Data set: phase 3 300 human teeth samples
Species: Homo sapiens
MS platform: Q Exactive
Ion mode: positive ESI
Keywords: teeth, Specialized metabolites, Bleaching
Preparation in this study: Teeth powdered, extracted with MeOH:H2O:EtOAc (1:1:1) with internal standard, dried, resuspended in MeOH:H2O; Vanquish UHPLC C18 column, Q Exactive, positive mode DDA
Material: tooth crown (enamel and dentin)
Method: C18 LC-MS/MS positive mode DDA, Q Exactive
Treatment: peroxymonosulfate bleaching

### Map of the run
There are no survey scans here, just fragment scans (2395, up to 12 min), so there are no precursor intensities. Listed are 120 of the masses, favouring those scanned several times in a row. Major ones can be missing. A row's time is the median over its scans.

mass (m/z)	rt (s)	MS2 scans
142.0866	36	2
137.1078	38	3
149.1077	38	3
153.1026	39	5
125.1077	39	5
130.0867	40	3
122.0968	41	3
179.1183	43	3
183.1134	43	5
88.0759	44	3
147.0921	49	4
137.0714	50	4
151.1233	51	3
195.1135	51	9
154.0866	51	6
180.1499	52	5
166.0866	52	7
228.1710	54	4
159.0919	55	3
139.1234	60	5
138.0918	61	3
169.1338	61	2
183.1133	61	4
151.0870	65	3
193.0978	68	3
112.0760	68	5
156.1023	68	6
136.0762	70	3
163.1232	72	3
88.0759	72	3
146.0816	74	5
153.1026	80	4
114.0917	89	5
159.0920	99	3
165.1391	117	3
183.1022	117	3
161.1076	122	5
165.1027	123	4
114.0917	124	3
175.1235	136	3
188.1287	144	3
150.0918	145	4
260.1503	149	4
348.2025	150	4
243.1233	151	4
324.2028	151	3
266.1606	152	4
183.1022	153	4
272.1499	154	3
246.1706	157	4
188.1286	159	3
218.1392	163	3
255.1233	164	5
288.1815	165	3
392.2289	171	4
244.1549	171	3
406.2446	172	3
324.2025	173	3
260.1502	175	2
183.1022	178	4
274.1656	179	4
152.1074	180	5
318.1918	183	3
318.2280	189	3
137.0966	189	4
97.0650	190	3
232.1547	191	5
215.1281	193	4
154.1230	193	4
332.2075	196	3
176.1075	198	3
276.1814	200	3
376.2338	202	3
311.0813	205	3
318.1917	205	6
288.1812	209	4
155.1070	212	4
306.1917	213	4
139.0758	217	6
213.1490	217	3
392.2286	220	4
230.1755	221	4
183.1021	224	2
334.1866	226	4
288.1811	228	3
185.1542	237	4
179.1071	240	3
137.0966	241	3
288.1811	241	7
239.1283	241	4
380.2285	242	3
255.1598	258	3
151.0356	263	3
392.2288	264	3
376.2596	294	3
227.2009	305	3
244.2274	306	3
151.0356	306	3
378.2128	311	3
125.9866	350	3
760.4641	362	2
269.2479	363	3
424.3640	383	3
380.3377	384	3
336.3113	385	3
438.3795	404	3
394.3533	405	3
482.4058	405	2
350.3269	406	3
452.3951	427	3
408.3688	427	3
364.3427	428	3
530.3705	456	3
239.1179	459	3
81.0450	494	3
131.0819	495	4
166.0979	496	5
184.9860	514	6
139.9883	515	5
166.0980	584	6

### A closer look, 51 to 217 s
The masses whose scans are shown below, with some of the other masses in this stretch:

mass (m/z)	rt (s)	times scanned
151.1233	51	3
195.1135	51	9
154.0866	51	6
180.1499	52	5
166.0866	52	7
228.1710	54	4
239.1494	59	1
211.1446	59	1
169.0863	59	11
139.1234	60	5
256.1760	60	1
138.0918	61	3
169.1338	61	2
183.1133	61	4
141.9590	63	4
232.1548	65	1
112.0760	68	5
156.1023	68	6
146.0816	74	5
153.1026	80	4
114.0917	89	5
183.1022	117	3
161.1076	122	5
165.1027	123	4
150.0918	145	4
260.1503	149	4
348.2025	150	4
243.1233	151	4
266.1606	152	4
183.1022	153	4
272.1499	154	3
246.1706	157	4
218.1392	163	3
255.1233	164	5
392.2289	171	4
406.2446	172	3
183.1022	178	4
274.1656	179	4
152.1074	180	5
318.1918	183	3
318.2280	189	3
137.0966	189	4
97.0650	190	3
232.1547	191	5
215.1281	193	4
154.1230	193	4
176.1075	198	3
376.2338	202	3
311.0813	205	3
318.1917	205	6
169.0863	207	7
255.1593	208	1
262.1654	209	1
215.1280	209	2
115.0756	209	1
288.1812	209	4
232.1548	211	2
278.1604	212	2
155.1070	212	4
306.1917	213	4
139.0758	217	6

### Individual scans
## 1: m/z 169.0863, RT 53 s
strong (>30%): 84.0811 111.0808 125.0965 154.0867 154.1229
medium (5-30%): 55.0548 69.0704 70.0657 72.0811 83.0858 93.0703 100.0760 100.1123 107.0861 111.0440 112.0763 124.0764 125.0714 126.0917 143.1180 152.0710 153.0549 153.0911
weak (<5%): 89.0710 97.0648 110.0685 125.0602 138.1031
Losses from the precursor: CO2 to 125.0965. By mass alone: 125.0965 C8H13O+, 124.0764 C7H10NO+, 111.0808 C7H11O+, 107.0861 C8H11+, 100.0760 C5H10NO+.

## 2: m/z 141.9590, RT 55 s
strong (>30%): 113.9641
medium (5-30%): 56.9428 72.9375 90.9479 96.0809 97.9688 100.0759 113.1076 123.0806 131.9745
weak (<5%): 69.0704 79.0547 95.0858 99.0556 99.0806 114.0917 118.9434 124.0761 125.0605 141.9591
Likely iron adduct ion: FeC3H4NO2+. (p = 0.97)

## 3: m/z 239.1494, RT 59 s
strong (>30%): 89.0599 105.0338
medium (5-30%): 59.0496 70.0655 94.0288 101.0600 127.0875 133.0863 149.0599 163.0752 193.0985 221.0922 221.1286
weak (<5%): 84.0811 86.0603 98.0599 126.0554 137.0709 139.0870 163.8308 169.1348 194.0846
By mass alone: 133.0863 C6H13O3+, 94.0288 C5H4NO+, 89.0599 C4H9O2+, 70.0655 C4H8N+, 59.0496 C3H7O+.

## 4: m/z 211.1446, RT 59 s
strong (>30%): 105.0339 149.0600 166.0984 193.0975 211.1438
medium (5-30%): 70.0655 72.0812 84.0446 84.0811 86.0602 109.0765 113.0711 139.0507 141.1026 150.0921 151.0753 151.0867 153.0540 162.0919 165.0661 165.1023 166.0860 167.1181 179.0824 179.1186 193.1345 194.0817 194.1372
Peaks explained: 193.1345 C11H17N2O+, 105.0339 C7H5O+. Composition C11H19N2O2+; not identified further. (p = 0.92)

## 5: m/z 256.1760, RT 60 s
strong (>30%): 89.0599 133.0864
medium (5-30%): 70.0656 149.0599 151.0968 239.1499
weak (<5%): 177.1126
[M+NH4]+ of C10H22O6, probably pentaethylene glycol, OCCOCCOCCOCCOCCO. (p = 0.89).
Possible structures for C10H22O6 [M+NH4]+ (probability): pentaethylene glycol, OCCOCCOCCOCCOCCO (0.89); something else (0.11)

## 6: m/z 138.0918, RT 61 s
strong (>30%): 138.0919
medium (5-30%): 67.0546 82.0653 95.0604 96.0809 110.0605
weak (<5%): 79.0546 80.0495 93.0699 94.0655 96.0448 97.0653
Likely formula C8H11NO ([M+H]+, ion C8H12NO+). (p = 0.76)

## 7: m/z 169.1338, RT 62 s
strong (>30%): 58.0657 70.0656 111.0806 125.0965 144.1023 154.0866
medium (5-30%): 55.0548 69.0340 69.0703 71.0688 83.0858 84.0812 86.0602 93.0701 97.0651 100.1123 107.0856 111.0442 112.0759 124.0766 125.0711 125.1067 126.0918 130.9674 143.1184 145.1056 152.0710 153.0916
Peaks explained: 111.0806 C7H11O+, 58.0657 C3H8N+. Best ion formula, uncertain: C9H17N2O+. (p = 0.67)

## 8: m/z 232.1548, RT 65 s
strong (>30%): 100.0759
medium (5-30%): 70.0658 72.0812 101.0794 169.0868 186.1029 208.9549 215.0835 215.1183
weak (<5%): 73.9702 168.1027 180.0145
Best ion formula, uncertain: C11H22NO4+. (p = 0.67)

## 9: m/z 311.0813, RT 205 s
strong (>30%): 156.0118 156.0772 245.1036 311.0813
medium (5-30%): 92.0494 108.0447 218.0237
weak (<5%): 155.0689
Putatively Sulfadimethoxine (C12H14N4O4S, [M+H]+): COc1cc(NS(=O)(=O)c2ccc(N)cc2)nc(OC)n1 The spectrum does not separate it from Sulfadoxine (COc1ncnc(NS(=O)(=O)c2ccc(N)cc2)c1OC).

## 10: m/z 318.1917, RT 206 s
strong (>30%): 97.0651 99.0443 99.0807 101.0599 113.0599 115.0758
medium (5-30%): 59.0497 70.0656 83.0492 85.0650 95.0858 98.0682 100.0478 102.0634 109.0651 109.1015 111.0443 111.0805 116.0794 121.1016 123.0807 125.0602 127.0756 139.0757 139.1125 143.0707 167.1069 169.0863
Likely formula C15H24O6 ([M+NH4]+, ion C15H28NO6+). (p = 0.94)

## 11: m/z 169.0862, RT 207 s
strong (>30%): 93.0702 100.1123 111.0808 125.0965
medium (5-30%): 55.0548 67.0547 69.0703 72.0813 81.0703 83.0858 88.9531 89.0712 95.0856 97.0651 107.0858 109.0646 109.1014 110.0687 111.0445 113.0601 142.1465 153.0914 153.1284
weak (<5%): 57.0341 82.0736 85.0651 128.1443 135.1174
Fragment formulas: 125.0965 C8H13O+, 111.0808 C7H11O+. Composition C9H13O3+; not identified further. (p = 1.00)

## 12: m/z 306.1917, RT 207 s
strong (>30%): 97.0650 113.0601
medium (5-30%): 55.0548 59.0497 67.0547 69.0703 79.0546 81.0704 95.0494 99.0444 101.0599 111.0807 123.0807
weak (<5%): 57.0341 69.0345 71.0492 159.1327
Composition C14H28NO6+; not identified further. (p = 0.99)

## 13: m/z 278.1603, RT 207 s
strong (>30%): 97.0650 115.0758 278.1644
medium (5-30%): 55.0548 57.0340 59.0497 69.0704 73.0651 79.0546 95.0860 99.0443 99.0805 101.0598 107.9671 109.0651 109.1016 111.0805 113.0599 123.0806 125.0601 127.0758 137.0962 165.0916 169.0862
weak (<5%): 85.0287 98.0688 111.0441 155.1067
Likely formula C12H20O6 ([M+NH4]+, ion C12H24NO6+). (p = 0.90)

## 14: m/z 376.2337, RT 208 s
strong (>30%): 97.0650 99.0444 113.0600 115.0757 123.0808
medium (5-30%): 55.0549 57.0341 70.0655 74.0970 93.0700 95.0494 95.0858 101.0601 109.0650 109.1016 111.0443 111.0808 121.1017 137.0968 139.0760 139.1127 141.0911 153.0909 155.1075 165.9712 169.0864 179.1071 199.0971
Likely formula C18H30O7 ([M+NH4]+, ion C18H34NO7+). (p = 0.93)

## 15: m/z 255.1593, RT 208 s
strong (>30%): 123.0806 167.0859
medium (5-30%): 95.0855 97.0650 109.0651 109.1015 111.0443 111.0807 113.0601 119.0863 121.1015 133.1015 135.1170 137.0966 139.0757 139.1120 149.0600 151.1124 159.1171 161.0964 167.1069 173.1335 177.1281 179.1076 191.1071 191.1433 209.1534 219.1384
Composition C14H23O4+; not identified further. (p = 1.00)

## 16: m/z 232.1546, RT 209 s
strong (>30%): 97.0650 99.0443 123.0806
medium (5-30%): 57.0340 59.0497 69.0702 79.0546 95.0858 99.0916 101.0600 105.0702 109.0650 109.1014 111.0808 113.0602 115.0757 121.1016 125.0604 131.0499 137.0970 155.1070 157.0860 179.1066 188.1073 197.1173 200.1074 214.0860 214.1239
Likely formula C11H18O4 ([M+NH4]+, ion C11H22NO4+). (p = 0.94)

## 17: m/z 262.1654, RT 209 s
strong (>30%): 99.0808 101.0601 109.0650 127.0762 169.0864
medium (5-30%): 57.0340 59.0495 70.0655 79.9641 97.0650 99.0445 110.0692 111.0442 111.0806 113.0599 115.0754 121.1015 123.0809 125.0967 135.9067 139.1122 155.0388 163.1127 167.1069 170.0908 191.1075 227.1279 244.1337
Likely formula C12H20O5 ([M+NH4]+, ion C12H24NO5+). (p = 0.95)

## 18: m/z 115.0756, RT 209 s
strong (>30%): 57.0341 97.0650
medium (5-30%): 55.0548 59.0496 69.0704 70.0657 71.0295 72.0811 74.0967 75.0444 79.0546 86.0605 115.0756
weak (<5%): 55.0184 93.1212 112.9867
Peaks explained: 97.0650 C6H9O+, 69.0704 C5H9+, 57.0341 C3H5O+. Composition C6H11O2+; not identified further. (p = 1.00)

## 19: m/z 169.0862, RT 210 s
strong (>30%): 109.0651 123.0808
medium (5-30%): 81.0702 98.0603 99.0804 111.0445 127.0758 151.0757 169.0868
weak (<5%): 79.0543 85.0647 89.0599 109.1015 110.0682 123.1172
Composition C9H13O3+; not identified further. (p = 1.00)

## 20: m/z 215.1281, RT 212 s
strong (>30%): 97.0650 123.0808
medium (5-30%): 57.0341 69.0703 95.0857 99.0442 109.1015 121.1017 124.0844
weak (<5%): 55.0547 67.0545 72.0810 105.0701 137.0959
Elutes with scan 16, and together they fit one molecule, C11H18O4, as [M+NH4]+ there and [M+H]+ here. That would make the ion C11H19O4+.

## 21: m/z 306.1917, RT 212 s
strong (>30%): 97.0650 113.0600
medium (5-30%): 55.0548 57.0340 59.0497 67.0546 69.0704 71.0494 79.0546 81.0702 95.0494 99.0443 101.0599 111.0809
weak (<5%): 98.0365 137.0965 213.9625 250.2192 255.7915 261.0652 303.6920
Likely formula C14H24O6 ([M+NH4]+, ion C14H28NO6+). (p = 0.95)

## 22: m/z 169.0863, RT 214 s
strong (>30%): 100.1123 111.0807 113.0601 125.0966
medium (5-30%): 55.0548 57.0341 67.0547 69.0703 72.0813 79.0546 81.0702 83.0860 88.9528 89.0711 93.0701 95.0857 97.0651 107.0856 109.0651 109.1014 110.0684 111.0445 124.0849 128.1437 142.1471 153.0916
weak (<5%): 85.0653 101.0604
Composition C9H13O3+; not identified further. (p = 1.00)

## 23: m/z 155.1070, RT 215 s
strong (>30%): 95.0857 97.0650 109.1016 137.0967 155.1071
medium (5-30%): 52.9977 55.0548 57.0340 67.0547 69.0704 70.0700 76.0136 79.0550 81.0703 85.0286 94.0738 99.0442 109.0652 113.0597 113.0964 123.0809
Assigned product ions: 137.0967 C9H13O+, 109.1016 C8H13+, 99.0442 C5H7O2+, 97.0650 C6H9O+, 95.0857 C7H11+, 67.0547 C5H7+. Composition C9H15O2+; not identified further. (p = 1.00)

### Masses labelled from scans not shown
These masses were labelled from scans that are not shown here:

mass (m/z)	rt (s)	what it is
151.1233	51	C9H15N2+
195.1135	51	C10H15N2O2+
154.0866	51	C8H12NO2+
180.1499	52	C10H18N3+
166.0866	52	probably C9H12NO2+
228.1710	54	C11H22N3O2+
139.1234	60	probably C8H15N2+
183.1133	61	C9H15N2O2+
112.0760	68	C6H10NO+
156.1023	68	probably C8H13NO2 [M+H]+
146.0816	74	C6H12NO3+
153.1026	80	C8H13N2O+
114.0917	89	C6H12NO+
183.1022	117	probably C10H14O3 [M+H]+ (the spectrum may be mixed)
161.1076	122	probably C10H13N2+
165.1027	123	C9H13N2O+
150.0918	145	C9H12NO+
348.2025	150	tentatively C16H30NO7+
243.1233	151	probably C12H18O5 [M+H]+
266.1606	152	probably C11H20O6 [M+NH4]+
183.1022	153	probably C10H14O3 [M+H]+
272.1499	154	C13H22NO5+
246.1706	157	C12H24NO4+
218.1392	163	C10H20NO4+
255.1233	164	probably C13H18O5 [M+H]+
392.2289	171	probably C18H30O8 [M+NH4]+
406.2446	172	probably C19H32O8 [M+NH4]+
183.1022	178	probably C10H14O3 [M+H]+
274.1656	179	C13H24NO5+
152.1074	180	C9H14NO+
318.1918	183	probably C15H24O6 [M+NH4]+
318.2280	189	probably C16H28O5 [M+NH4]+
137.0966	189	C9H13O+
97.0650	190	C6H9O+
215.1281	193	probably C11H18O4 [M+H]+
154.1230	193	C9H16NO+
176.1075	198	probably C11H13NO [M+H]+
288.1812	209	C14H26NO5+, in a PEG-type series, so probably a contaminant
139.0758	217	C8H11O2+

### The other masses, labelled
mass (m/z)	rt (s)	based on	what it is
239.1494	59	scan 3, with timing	probably [M+H]+ of the molecule that gives 256.1760 (likely pentaethylene glycol), usually a lab contaminant
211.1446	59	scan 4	C11H19N2O2+
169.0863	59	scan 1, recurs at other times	not assigned (perhaps background, or a peak's tail)
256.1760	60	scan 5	likely pentaethylene glycol, C10H22O6 [M+NH4]+, usually a lab contaminant
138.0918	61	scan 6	probably C8H11NO [M+H]+
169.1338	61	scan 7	tentatively C9H17N2O+
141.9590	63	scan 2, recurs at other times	probably an iron adduct ion (perhaps background, or a peak's tail)
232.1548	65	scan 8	tentatively C11H22NO4+
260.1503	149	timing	probably [M+NH4]+ of the molecule that gives 243.1233 (C12H18O5)
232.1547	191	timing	probably [M+NH4]+ of the molecule that gives 215.1281 (C11H18O4)
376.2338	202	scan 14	probably C18H30O7 [M+NH4]+, in a PEG-type series, so probably a contaminant
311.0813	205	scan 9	putatively Sulfadimethoxine or an isomer, C12H14N4O4S [M+H]+, often an added standard
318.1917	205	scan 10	probably C15H24O6 [M+NH4]+
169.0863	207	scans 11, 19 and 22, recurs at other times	C9H13O3+ (perhaps background, or a peak's tail)
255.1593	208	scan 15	C14H23O4+
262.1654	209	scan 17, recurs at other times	probably C12H20O5 [M+NH4]+ (perhaps background, or a peak's tail)
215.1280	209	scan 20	probably C11H18O4 [M+H]+
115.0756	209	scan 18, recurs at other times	C6H11O2+ (perhaps background, or a peak's tail)
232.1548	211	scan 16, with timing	probably [M+NH4]+ of the molecule that gives 215.1280 (C11H18O4)
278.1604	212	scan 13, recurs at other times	probably C12H20O6 [M+NH4]+ (perhaps background, or a peak's tail)
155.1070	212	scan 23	C9H15O2+
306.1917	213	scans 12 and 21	probably C14H24O6 [M+NH4]+

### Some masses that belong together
- At 60 s, 2 masses probably come from one molecule, likely pentaethylene glycol (C10H22O6), usually a lab contaminant: 256.1760 [M+NH4]+ and 239.1494 [M+H]+.
- At 151 s, 2 masses probably come from one molecule, C12H18O5: 243.1233 [M+H]+ and 260.1503 [M+NH4]+.
- At 193 s, 2 masses probably come from one molecule, C11H18O4: 215.1281 [M+H]+ and 232.1547 [M+NH4]+.
- At 209 s, 2 masses probably come from one molecule, C11H18O4: 215.1280 [M+H]+ and 232.1548 [M+NH4]+.